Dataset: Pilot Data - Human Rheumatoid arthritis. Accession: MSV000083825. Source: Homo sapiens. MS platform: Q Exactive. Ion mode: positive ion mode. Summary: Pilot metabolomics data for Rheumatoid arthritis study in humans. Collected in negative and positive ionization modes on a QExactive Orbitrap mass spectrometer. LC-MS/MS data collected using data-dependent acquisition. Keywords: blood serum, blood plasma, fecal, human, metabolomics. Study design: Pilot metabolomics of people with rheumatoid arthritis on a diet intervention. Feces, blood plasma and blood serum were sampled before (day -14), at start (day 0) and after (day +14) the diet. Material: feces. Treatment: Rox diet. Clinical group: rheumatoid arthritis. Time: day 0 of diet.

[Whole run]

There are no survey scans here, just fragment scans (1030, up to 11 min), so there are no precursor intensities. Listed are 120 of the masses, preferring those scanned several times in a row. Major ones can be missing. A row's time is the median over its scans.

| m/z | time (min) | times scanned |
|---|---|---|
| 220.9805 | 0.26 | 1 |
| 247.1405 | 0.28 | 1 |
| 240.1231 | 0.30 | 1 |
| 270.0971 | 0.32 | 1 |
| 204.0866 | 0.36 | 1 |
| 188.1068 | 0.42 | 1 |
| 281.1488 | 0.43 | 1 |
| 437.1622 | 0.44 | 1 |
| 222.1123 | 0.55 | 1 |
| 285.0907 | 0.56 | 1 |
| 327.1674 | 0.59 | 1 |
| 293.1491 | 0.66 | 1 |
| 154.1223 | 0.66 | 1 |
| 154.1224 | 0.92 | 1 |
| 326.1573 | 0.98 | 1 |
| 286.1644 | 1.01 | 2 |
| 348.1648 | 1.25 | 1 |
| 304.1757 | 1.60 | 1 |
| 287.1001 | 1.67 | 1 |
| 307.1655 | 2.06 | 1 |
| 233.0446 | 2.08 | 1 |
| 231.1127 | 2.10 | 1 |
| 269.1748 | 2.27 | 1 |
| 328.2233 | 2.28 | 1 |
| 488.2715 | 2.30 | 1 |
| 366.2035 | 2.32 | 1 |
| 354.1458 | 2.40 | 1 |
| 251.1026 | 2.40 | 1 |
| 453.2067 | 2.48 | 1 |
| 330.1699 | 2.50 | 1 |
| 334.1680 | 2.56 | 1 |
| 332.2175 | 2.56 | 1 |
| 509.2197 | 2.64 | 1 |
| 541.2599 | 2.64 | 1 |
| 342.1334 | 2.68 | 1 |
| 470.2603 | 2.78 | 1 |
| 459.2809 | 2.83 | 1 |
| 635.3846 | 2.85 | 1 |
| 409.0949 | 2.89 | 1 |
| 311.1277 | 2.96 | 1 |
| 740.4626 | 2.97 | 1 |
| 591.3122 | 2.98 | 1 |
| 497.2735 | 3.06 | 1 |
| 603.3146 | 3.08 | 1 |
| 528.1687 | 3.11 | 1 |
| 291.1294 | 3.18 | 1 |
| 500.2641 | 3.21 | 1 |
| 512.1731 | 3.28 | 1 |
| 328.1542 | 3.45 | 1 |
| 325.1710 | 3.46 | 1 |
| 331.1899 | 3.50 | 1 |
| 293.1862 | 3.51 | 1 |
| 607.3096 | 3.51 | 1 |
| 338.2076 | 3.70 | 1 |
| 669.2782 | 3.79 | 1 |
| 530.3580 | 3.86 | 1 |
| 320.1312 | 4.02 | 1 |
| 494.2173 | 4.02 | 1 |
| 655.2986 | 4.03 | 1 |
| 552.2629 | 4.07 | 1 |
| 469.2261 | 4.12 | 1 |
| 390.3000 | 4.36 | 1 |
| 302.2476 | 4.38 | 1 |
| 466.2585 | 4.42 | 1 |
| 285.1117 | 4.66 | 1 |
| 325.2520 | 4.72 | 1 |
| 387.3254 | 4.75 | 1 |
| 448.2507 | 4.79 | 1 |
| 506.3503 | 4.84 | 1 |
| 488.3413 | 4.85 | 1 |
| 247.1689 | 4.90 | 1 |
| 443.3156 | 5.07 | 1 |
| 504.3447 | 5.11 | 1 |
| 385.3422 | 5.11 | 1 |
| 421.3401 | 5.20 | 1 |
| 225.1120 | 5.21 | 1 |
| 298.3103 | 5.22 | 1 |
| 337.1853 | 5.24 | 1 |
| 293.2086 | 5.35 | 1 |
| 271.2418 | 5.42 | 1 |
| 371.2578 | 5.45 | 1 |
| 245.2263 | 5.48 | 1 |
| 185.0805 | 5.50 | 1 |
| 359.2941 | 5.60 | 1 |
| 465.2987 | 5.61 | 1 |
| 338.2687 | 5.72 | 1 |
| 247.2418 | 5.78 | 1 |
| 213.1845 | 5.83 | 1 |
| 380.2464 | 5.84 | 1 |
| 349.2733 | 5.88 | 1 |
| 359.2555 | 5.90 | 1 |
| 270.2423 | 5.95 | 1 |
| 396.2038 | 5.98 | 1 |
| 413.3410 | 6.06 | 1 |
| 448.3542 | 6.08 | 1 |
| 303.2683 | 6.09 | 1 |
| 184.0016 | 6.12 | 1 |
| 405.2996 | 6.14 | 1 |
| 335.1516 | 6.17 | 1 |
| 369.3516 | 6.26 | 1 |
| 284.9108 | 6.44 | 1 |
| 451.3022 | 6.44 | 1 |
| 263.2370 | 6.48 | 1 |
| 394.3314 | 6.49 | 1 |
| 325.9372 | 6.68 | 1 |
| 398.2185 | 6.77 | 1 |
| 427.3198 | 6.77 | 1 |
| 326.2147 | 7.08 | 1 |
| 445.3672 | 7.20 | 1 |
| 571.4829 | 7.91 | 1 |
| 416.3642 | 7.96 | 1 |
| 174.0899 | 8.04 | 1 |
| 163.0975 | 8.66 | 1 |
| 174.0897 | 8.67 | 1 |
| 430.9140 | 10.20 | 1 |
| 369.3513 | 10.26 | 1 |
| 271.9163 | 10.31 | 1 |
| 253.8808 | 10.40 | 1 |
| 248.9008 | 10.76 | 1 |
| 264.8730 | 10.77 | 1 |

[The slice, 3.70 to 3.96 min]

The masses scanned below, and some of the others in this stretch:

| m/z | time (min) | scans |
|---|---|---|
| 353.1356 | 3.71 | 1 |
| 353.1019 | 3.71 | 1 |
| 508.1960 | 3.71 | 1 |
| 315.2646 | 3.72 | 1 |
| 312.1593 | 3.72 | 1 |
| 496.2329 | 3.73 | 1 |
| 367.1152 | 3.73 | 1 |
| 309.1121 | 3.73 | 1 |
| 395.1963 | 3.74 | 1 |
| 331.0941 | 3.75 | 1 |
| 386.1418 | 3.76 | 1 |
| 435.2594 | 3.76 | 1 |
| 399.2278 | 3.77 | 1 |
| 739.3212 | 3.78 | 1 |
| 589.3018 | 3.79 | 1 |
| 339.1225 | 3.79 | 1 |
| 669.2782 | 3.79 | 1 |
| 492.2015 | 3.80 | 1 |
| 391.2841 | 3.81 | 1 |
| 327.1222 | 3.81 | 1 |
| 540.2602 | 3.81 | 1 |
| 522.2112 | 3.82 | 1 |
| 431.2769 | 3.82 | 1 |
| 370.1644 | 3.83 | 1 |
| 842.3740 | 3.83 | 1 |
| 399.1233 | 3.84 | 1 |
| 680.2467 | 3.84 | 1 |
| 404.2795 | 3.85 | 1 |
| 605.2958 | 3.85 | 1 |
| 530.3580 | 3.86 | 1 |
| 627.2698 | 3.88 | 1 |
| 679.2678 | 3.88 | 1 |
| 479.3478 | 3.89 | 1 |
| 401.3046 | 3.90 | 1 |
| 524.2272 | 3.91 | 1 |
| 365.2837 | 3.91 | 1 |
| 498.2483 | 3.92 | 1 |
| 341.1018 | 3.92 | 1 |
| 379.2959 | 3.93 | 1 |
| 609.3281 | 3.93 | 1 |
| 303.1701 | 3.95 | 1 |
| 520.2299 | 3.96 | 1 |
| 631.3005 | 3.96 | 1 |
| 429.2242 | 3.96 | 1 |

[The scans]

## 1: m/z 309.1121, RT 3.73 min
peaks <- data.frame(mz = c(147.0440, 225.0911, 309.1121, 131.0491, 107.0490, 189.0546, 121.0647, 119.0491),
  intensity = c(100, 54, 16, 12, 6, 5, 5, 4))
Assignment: Bisdemethoxycurcumin, C19H16O4, [M+H]+, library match (level 2). SMILES O=C(C=Cc1ccc(O)cc1)CC(=O)C=Cc1ccc(O)cc1 The spectrum does not separate it from 5-hydroxy-1,7-bis(4-hydroxyphenyl)hepta-1,4,6-trien-3-one (O=C(C=Cc1ccc(O)cc1)C=C(O)C=Cc1ccc(O)cc1).
Fragment ions: 107.0490 C7H7O+; 119.0491 C8H7O+; 121.0647 C8H9O+; 131.0491 C9H7O+; 147.0440 C9H7O2+; 189.0546 C11H9O3+; 225.0911 C15H13O2+; 309.1121 precursor

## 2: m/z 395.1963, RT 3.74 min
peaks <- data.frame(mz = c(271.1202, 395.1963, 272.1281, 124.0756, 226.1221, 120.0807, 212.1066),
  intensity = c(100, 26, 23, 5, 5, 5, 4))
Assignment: Tentative composition C23H27N2O4+. (p = 0.81).
Fragment ions: 120.0807 C8H10N+; 124.0756 C7H10NO+; 212.1066 C14H14NO+; 226.1221 C15H16NO+; 271.1202 C16H17NO3+•; 272.1281 C16H18NO3+; 395.1963 precursor

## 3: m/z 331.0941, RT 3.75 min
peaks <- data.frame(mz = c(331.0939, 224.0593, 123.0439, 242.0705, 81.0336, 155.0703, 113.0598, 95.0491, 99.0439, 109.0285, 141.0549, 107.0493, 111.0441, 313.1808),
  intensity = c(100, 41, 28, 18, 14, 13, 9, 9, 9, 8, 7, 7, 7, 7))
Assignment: Appears at about the same time as scan 1, and the two masses fit one molecule, C19H16O4, as [M+H]+ there and [M+Na]+ here. [M+Na]+ of C19H16O4, probably Bisdemethoxycurcumin, O=C(C=Cc1ccc(O)cc1)CC(=O)C=Cc1ccc(O)cc1. (p = 0.86). Class: Diarylheptanoids. Another ion of the same compound would help confirm this.
Fragment ions: 81.0336 C5H5O+; 95.0491 C6H7O+ (piece *c1ccc(O)cc1); 99.0439 C5H7O2+; 107.0493 C7H7O+; 109.0285 C6H5O2+; 111.0441 C6H7O2+; 113.0598 C6H9O2+; 123.0439 C7H7O2+; 141.0549 C7H9O3+; 155.0703 C8H11O3+; 242.0705 C16H11NaO+•; 331.0939 precursor

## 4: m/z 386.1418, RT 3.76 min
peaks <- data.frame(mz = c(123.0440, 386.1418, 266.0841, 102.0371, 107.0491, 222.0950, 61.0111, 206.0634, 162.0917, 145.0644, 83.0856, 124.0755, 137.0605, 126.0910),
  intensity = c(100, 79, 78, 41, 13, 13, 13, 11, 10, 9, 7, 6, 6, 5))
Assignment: C21H24NO4S+; most likely C21H23NO4S as [M+H]+. No structure assigned. (p = 0.71).
Fragment ions: 61.0111 C2H5S+; 83.0856 C6H11+; 102.0371 C4H8NS+; 107.0491 C7H7O+; 123.0440 C7H7O2+; 124.0755 C7H10NO+; 126.0910 C7H12NO+; 137.0605 C8H9O2+; 145.0644 C10H9O+; 162.0917 C10H12NO+; 206.0634 C11H12NOS+; 222.0950 C12H16NOS+; 266.0841 C13H16NO3S+; 386.1418 precursor

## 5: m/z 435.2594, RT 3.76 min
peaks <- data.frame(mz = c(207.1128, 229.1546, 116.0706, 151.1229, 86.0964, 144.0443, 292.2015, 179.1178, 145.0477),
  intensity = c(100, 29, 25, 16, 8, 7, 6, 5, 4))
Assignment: Tentative composition C22H35N4O5+. This spectrum alone may not be enough to confirm it. (p = 0.69).
Fragment ions: 86.0964 C5H12N+; 116.0706 C5H10NO2+; 144.0443 C9H6NO+; 151.1229 C9H15N2+; 179.1178 C10H15N2O+; 207.1128 C11H15N2O2+; 229.1546 C11H21N2O3+; 292.2015 C16H26N3O2+

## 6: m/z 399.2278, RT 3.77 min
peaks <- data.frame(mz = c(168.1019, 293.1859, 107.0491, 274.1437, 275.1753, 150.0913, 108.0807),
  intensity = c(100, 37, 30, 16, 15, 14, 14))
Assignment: C23H31N2O4+; most likely C23H30N2O4 as [M+H]+. No structure assigned. (p = 0.85).
Fragment ions: 107.0491 C7H7O+; 108.0807 C7H10N+; 150.0913 C9H12NO+; 168.1019 C9H14NO2+; 274.1437 C16H20NO3+; 275.1753 C16H23N2O2+; 293.1859 C16H25N2O3+

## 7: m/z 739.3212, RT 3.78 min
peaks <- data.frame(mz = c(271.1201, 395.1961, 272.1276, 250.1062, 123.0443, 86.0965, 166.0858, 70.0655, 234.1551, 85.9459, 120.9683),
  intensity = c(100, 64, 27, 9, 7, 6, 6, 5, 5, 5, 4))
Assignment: Low-mass fragments fit 123.0443 C7H7O2+, 86.0965 C5H12N+, 70.0655 C4H8N+. No confident formula. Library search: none.

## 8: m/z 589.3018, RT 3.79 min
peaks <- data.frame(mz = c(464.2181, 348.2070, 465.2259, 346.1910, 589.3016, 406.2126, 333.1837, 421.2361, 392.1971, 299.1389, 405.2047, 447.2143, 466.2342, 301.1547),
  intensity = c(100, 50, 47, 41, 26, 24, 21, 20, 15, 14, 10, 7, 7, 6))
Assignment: C33H41N4O6+; most likely C33H40N4O6 as [M+H]+. No structure assigned. (p = 0.84).
Candidates for C33H40N4O6 [M+H]+, with the chance of each: CC=C1C(=CC2=NC(=Cc3[nH]c(CC4NC(=O)C(CC)=C4C)c(C)c3CCC(=O)O)C(CCC(=O)O)=C2C)NC(=O)C1C (in silico) 10%; not listed 90%
Fragment ions: 299.1389 C17H19N2O3+; 301.1547 C17H21N2O3+; 346.1910 C22H24N3O+; 348.2070 C22H26N3O+; 392.1971 C23H26N3O3+; 406.2126 C24H28N3O3+; 464.2181 C26H30N3O5+; 466.2342 C26H32N3O5+; 589.3016 precursor

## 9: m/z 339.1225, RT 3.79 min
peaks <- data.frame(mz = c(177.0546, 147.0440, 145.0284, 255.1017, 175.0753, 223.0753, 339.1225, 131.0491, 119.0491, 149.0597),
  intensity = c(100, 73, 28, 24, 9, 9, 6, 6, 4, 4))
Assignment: Level 2: Demethoxycurcumin | C20H18O5 | [M+H]+ | COc1cc(C=CC(=O)CC(=O)C=Cc2ccc(O)cc2)ccc1O Stereochemistry is not determined. Class: Phenylpropanoids and polyketides / Diarylheptanoids.
Fragment ions: 119.0491 C8H7O+ (piece *C=Cc1ccc(O)cc1); 131.0491 C9H7O+; 145.0284 C9H5O2+; 147.0440 C9H7O2+ coumaroyl acylium; 149.0597 C9H9O2+; 175.0753 C11H11O2+; 177.0546 C10H9O3+ feruloyl acylium; 223.0753 C15H11O2+; 255.1017 C16H15O3+; 339.1225 precursor

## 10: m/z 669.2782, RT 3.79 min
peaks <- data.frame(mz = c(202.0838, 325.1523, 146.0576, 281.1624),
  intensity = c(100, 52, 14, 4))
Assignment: Formula candidates: C36H42N2NaO9+, score 0.28. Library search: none.

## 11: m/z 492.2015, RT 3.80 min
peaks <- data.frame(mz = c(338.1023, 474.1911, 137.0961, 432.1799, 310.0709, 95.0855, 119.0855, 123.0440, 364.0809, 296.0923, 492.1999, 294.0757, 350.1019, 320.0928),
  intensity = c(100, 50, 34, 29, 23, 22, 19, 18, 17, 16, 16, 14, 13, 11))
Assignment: Ion formula C28H30NO7+; adduct and structure open. (p = 0.99).
Fragment ions: 95.0855 C7H11+; 119.0855 C9H11+; 123.0440 C7H7O2+; 137.0961 C9H13O+; 294.0757 C17H12NO4+; 296.0923 C17H14NO4+; 310.0709 C17H12NO5+; 320.0928 C19H14NO4+; 338.1023 C19H16NO5+; 350.1019 C20H16NO5+; 364.0809 C20H14NO6+; 432.1799 C26H26NO5+; 474.1911 C28H28NO6+; 492.1999 precursor

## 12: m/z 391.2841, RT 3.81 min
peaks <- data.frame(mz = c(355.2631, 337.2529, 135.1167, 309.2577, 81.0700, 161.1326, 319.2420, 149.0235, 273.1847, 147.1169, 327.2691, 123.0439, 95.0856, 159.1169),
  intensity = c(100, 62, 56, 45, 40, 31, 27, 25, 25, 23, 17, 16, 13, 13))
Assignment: Ion formula C24H39O4+; adduct and structure open. (p = 1.00). Class: Steroids and steroid derivatives.
Fragment ions: 81.0700 C6H9+; 95.0856 C7H11+; 123.0439 C7H7O2+; 135.1167 C10H15+; 147.1169 C11H15+; 149.0235 C8H5O3+; 159.1169 C12H15+; 161.1326 C12H17+; 273.1847 C18H25O2+; 309.2577 C23H33+; 319.2420 C24H31+; 327.2691 C23H35O+; 337.2529 C24H33O+; 355.2631 C24H35O2+

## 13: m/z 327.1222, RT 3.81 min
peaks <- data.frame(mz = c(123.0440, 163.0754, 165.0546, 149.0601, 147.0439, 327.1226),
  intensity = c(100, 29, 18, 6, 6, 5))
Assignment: Ion formula C19H19O5+; adduct and structure open. (p = 1.00).
Fragment ions: 123.0440 C7H7O2+; 147.0439 C9H7O2+; 149.0601 C9H9O2+; 163.0754 C10H11O2+; 165.0546 C9H9O3+; 327.1226 precursor

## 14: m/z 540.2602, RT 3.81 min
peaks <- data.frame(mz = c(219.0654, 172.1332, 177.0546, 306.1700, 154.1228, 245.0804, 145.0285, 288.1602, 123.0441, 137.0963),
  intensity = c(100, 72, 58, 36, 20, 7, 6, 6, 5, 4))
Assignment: Low-mass fragments fit 172.1332 C9H18NO2+, 154.1228 C9H16NO+, 123.0441 C7H7O2+. No confident formula. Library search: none.

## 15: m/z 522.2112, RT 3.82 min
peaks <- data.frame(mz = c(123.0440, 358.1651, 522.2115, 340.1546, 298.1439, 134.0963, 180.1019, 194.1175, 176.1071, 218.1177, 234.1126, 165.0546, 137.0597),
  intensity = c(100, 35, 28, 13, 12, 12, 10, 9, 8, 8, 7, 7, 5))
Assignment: Formula candidates: C29H32NO8+, score 0.72; C21H36N3O10S+, score 0.09. Under C29H32NO8+: assigned product ions: 358.1651 C20H24NO5+, 340.1546 C20H22NO4+, 298.1439 C18H20NO3+, 234.1126 C13H16NO3+, 218.1177 C13H16NO2+, 194.1175 C11H16NO2+, 180.1019 C10H14NO2+, 176.1071 C11H14NO+, 165.0546 C9H9O3+, 137.0597 C8H9O2+, 134.0963 C9H12N+, 123.0440 C7H7O2+. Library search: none.

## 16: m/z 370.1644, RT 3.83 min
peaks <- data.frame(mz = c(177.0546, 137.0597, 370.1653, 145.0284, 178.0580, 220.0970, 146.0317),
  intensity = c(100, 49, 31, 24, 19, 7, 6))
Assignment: Ion formula C21H24NO5+; adduct and structure open. (p = 0.99).
Fragment ions: 137.0597 C8H9O2+; 145.0284 C9H5O2+; 177.0546 C10H9O3+; 220.0970 C12H14NO3+; 370.1653 precursor

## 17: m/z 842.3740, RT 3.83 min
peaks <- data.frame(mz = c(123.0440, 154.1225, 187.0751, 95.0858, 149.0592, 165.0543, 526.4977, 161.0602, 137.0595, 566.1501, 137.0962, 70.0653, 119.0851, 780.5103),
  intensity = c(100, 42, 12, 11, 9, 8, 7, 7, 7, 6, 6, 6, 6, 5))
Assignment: Low-mass fragments fit 154.1225 C9H16NO+, 137.0962 C9H13O+, 123.0440 C7H7O2+, 119.0851 C9H11+, 95.0858 C7H11+, 70.0653 C4H8N+. No confident formula. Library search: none.

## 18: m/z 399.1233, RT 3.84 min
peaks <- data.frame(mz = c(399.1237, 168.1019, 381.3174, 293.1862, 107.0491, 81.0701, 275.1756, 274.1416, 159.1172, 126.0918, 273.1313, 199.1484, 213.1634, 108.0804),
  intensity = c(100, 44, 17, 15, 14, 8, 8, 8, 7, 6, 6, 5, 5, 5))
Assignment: Low-mass fragments fit 159.1172 C12H15+, 126.0918 C7H12NO+, 108.0804 C7H10N+, 107.0491 C7H7O+, 81.0701 C6H9+. No confident formula. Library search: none.

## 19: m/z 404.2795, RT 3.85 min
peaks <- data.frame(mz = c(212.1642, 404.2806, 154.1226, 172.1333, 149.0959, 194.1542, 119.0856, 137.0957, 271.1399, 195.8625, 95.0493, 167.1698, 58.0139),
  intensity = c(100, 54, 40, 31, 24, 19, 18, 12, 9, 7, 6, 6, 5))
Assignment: Ion formula C24H38NO4+; adduct and structure open. (p = 0.97).
Fragment ions: 95.0493 C6H7O+; 119.0856 C9H11+; 137.0957 C9H13O+; 149.0959 C10H13O+; 154.1226 C9H16NO+; 172.1333 C9H18NO2+; 194.1542 C12H20NO+; 212.1642 C12H22NO2+; 404.2806 precursor

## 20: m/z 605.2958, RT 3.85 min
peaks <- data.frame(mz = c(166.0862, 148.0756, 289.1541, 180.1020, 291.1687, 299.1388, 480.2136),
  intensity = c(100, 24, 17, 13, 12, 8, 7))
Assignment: C33H41N4O7+; most likely C33H40N4O7 as [M+H]+. No structure assigned. (p = 0.86). Class: Tetrapyrroles and derivatives.
Fragment ions: 148.0756 C9H10NO+; 166.0862 C9H12NO2+; 180.1020 C10H14NO2+; 289.1541 C16H21N2O3+; 299.1388 C17H19N2O3+; 480.2136 C26H30N3O6+

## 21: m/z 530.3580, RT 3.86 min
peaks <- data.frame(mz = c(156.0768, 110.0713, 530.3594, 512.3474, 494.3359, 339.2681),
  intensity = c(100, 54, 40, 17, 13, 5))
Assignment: Likely His-CDCA, CC(CCC(=O)NC(Cc1cnc[nH]1)C(=O)O)C1CCC2C3C(O)CC4CC(O)CCC4(C)C3CCC12C or a close isomer (C30H47N3O5, [M+H]+). (p = 0.83). Class: Steroids and steroid derivatives.
Fragment ions: 110.0713 C5H8N3+; 156.0768 C6H10N3O2+; 339.2681 C24H35O+; 494.3359 C30H44N3O3+; 512.3474 C30H46N3O4+; 530.3594 precursor

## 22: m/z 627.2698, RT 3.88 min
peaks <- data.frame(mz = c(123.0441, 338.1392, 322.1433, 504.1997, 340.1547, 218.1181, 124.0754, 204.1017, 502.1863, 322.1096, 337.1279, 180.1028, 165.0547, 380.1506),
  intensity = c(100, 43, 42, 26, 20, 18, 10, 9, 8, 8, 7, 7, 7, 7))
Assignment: Low-mass fragments fit 124.0754 C7H10NO+, 123.0441 C7H7O2+. No confident formula. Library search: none.

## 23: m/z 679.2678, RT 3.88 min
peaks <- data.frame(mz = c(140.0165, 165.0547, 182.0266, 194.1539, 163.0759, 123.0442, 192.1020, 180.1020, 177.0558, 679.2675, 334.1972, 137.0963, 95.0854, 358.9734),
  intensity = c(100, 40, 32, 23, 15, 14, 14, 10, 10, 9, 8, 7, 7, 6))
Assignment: Low-mass fragments fit 137.0963 C9H13O+, 123.0442 C7H7O2+, 95.0854 C7H11+. Formula candidates: C36H43N2O9S+, score 0.09. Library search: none.

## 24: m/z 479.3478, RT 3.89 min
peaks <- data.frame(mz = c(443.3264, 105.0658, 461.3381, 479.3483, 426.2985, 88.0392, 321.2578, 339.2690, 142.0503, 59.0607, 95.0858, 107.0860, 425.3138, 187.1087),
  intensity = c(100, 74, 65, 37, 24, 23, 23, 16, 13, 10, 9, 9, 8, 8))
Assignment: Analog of Asn-UDCA (CC(CCC(=O)NC(CC(N)=O)C(=O)O)C1CCC2C3C(O)CC4CC(O)CCC4(C)C3CCC12C); mass difference -27.9949, -CO. (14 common, 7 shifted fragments) Formula C27H46N2O5, [M+H]+. The formula is firmer than the structure.
Fragment ions: 59.0607 C2H7N2+; 88.0392 C3H6NO2+; 95.0858 C7H11+; 105.0658 C3H9N2O2+; 107.0860 C8H11+; 321.2578 C24H33+; 339.2690 C24H35O+; 443.3264 C27H43N2O3+; 461.3381 C27H45N2O4+; 479.3483 precursor

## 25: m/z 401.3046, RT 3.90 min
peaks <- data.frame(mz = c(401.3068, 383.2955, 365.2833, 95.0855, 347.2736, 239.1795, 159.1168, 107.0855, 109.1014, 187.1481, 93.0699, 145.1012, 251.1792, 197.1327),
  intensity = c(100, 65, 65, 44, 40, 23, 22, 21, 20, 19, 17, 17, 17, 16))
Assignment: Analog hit: 9-acetyl-17-hydroxy-10,14-dimethyl-20-oxahexacyclo[11.9.0.0<2,10>.0<4,9>.0<14, 19>.0<19,21>]docosane | CC(=O)C12CCCCC1CC1C3CC4OC45CC(O)CCC5(C)C3CCC12C | [M+H]+ | delta +14.0157 | +CH2. (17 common, 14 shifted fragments) So [M+H]+ of C26H40O3. The scaffold is a hypothesis.
Fragment ions: 93.0699 C7H9+; 95.0855 C7H11+; 107.0855 C8H11+; 109.1014 C8H13+; 145.1012 C11H13+; 159.1168 C12H15+; 187.1481 C14H19+; 197.1327 C15H17+; 239.1795 C18H23+; 347.2736 C26H35+; 365.2833 C26H37O+; 383.2955 C26H39O2+; 401.3068 precursor

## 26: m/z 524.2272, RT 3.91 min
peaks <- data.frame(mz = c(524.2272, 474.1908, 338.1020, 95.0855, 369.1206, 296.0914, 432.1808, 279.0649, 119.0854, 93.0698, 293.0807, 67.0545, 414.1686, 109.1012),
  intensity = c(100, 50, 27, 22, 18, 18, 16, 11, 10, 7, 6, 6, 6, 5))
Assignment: C29H34NO8+; most likely C29H33NO8 as [M+H]+. No structure assigned. (p = 0.81).
Candidates for C29H30O8 [M+NH4]+, with the chance of each: enrasentan, CCCOc1ccc2c(c1)C(c1ccc(OC)cc1OCCO)C(C(=O)O)C2c1ccc2c(c1)OCO2 12%; not listed 88%
Fragment ions: 67.0545 C5H7+; 93.0698 C7H9+; 95.0855 C7H11+; 109.1012 C8H13+; 119.0854 C9H11+; 279.0649 C17H11O4+; 293.0807 C18H13O4+; 296.0914 C17H14NO4+; 338.1020 C19H16NO5+; 369.1206 C20H19NO6+•; 414.1686 C26H24NO4+; 432.1808 C26H26NO5+; 474.1908 C28H28NO6+; 524.2272 precursor

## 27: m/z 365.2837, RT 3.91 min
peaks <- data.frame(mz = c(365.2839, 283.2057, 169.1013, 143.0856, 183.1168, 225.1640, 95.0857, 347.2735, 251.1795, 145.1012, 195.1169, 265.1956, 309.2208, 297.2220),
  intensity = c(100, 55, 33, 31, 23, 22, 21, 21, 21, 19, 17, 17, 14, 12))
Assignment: Comes out with scan 25, and together they fit one molecule, C26H40O3, as [M+H]+ there and [M+H-2H2O]+ here. So this ion is probably C26H37O+.
Fragment ions: 95.0857 C7H11+; 143.0856 C11H11+; 145.1012 C11H13+; 169.1013 C13H13+; 183.1168 C14H15+; 195.1169 C15H15+; 225.1640 C17H21+; 251.1795 C19H23+; 265.1956 C20H25+; 283.2057 C20H27O+; 297.2220 C21H29O+; 309.2208 C22H29O+; 347.2735 C26H35+; 365.2839 precursor

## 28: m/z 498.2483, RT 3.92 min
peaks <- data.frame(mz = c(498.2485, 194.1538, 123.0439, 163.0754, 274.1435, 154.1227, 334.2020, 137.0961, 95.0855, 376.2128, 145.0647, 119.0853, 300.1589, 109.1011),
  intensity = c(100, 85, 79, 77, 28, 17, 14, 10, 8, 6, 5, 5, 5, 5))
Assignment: Tentative composition C28H36NO7+. Another ion of the same compound would help confirm this. (p = 0.77).
Fragment ions: 95.0855 C7H11+; 109.1011 C8H13+; 119.0853 C9H11+; 123.0439 C7H7O2+; 137.0961 C9H13O+; 145.0647 C10H9O+; 154.1227 C9H16NO+; 163.0754 C10H11O2+; 194.1538 C12H20NO+; 274.1435 C16H20NO3+; 300.1589 C18H22NO3+; 334.2020 C19H28NO4+; 376.2128 C21H30NO5+; 498.2485 precursor

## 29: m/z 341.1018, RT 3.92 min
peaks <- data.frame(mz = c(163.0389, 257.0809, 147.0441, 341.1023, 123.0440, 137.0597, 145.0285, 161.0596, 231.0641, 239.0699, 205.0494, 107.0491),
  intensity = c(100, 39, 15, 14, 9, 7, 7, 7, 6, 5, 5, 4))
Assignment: C19H17O6+; most likely C19H16O6 as [M+H]+. No structure assigned. (p = 0.96).
Candidates for C19H16O6 [M+H]+, with the chance of each: tetrahydroxycurcumin, O=C(C=Cc1ccc(O)c(O)c1)CC(=O)C=Cc1ccc(O)c(O)c1 49%; O=C(C=Cc1cc(O)ccc1O)CC(=O)C=Cc1cccc(O)c1O 5%; O=C(C=Cc1ccc(O)c(O)c1)CC(=O)C=Cc1cc(O)ccc1O 4%; not listed 42%
Fragment ions: 107.0491 C7H7O+; 123.0440 C7H7O2+; 137.0597 C8H9O2+; 145.0285 C9H5O2+; 147.0441 C9H7O2+; 161.0596 C10H9O2+; 163.0389 C9H7O3+; 205.0494 C11H9O4+; 239.0699 C15H11O3+; 257.0809 C15H13O4+; 341.1023 precursor

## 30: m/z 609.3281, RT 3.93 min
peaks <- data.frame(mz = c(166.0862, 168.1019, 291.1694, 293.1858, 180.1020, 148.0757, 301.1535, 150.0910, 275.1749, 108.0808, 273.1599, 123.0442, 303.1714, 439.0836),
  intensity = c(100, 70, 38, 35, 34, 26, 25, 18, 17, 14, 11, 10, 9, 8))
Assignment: C33H45N4O7+; most likely C33H44N4O7 as [M+H]+. No structure assigned. (p = 0.86).
Candidates for C33H44N4O7 [M+H]+, with the chance of each: CCC1=C(C)C(Cc2[nH]c(Cc3[nH]c(CC4NC(=O)C(C)=C4CCO)c(C)c3CCC(=O)O)c(CCC(=O)O)c2C)NC1=O 10%; not listed 90%
Fragment ions: 108.0808 C7H10N+; 123.0442 C7H7O2+; 148.0757 C9H10NO+; 150.0910 C9H12NO+; 166.0862 C9H12NO2+; 168.1019 C9H14NO2+; 180.1020 C10H14NO2+; 273.1599 C16H21N2O2+; 275.1749 C16H23N2O2+; 291.1694 C16H23N2O3+; 293.1858 C16H25N2O3+; 301.1535 C17H21N2O3+; 303.1714 C17H23N2O3+

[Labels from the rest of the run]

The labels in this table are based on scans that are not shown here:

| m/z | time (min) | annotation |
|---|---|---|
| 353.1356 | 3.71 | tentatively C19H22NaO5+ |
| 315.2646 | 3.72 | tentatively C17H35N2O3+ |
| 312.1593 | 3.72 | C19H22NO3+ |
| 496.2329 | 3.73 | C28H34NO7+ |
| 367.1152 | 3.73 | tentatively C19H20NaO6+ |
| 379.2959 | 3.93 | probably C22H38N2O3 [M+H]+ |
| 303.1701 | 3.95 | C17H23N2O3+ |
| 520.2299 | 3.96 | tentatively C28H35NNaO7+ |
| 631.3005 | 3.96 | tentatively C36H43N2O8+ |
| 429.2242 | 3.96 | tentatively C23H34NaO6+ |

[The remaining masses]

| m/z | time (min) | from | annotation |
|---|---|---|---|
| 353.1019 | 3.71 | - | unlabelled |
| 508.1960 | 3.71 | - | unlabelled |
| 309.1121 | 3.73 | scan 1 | putatively Bisdemethoxycurcumin or an isomer, C19H16O4 [M+H]+ |
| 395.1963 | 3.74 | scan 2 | tentatively C23H27N2O4+ |
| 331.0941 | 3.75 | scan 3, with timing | probably [M+Na]+ of the molecule that gives 309.1121 (putatively Bisdemethoxycurcumin or an isomer) |
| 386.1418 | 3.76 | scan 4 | probably C21H23NO4S [M+H]+ |
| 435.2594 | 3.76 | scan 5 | tentatively C22H35N4O5+ |
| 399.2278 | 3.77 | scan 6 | probably C23H30N2O4 [M+H]+ |
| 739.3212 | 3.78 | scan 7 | unlabelled |
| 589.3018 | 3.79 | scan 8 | probably C33H40N4O6 [M+H]+ |
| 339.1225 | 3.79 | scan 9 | putatively Demethoxycurcumin, C20H18O5 [M+H]+ |
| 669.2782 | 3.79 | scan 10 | unlabelled |
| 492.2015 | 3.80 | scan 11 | C28H30NO7+ |
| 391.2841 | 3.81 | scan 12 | C24H39O4+ |
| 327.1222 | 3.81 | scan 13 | C19H19O5+ |
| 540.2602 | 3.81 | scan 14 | unlabelled |
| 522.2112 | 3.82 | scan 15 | unlabelled |
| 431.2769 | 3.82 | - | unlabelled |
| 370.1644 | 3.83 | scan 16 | C21H24NO5+ |
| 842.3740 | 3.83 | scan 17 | unlabelled |
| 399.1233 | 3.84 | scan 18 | unlabelled |
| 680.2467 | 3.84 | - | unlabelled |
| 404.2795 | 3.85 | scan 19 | C24H38NO4+ |
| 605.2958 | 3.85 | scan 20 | probably C33H40N4O7 [M+H]+ |
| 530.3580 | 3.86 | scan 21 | likely His-CDCA or an isomer, C30H47N3O5 [M+H]+ |
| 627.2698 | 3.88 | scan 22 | unlabelled |
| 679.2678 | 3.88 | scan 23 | unlabelled |
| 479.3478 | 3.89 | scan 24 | probably C27H46N2O5 [M+H]+ |
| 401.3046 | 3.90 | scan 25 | probably C26H40O3 [M+H]+ |
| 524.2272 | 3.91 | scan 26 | probably C29H33NO8 [M+H]+ |
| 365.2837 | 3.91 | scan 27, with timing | probably [M+H-2H2O]+ of the molecule that gives 401.3046 (C26H40O3) |
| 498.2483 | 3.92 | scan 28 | tentatively C28H36NO7+ |
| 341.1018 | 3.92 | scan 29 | probably C19H16O6 [M+H]+ |
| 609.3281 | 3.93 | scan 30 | probably C33H44N4O7 [M+H]+ |

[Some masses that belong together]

- At 3.73 min, 2 masses probably come from one molecule, putatively Bisdemethoxycurcumin or an isomer (C19H16O4): 309.1121 [M+H]+ and 331.0941 [M+Na]+.
- At 3.90 min, 2 masses probably come from one molecule, C26H40O3: 401.3046 [M+H]+ and 365.2837 [M+H-2H2O]+.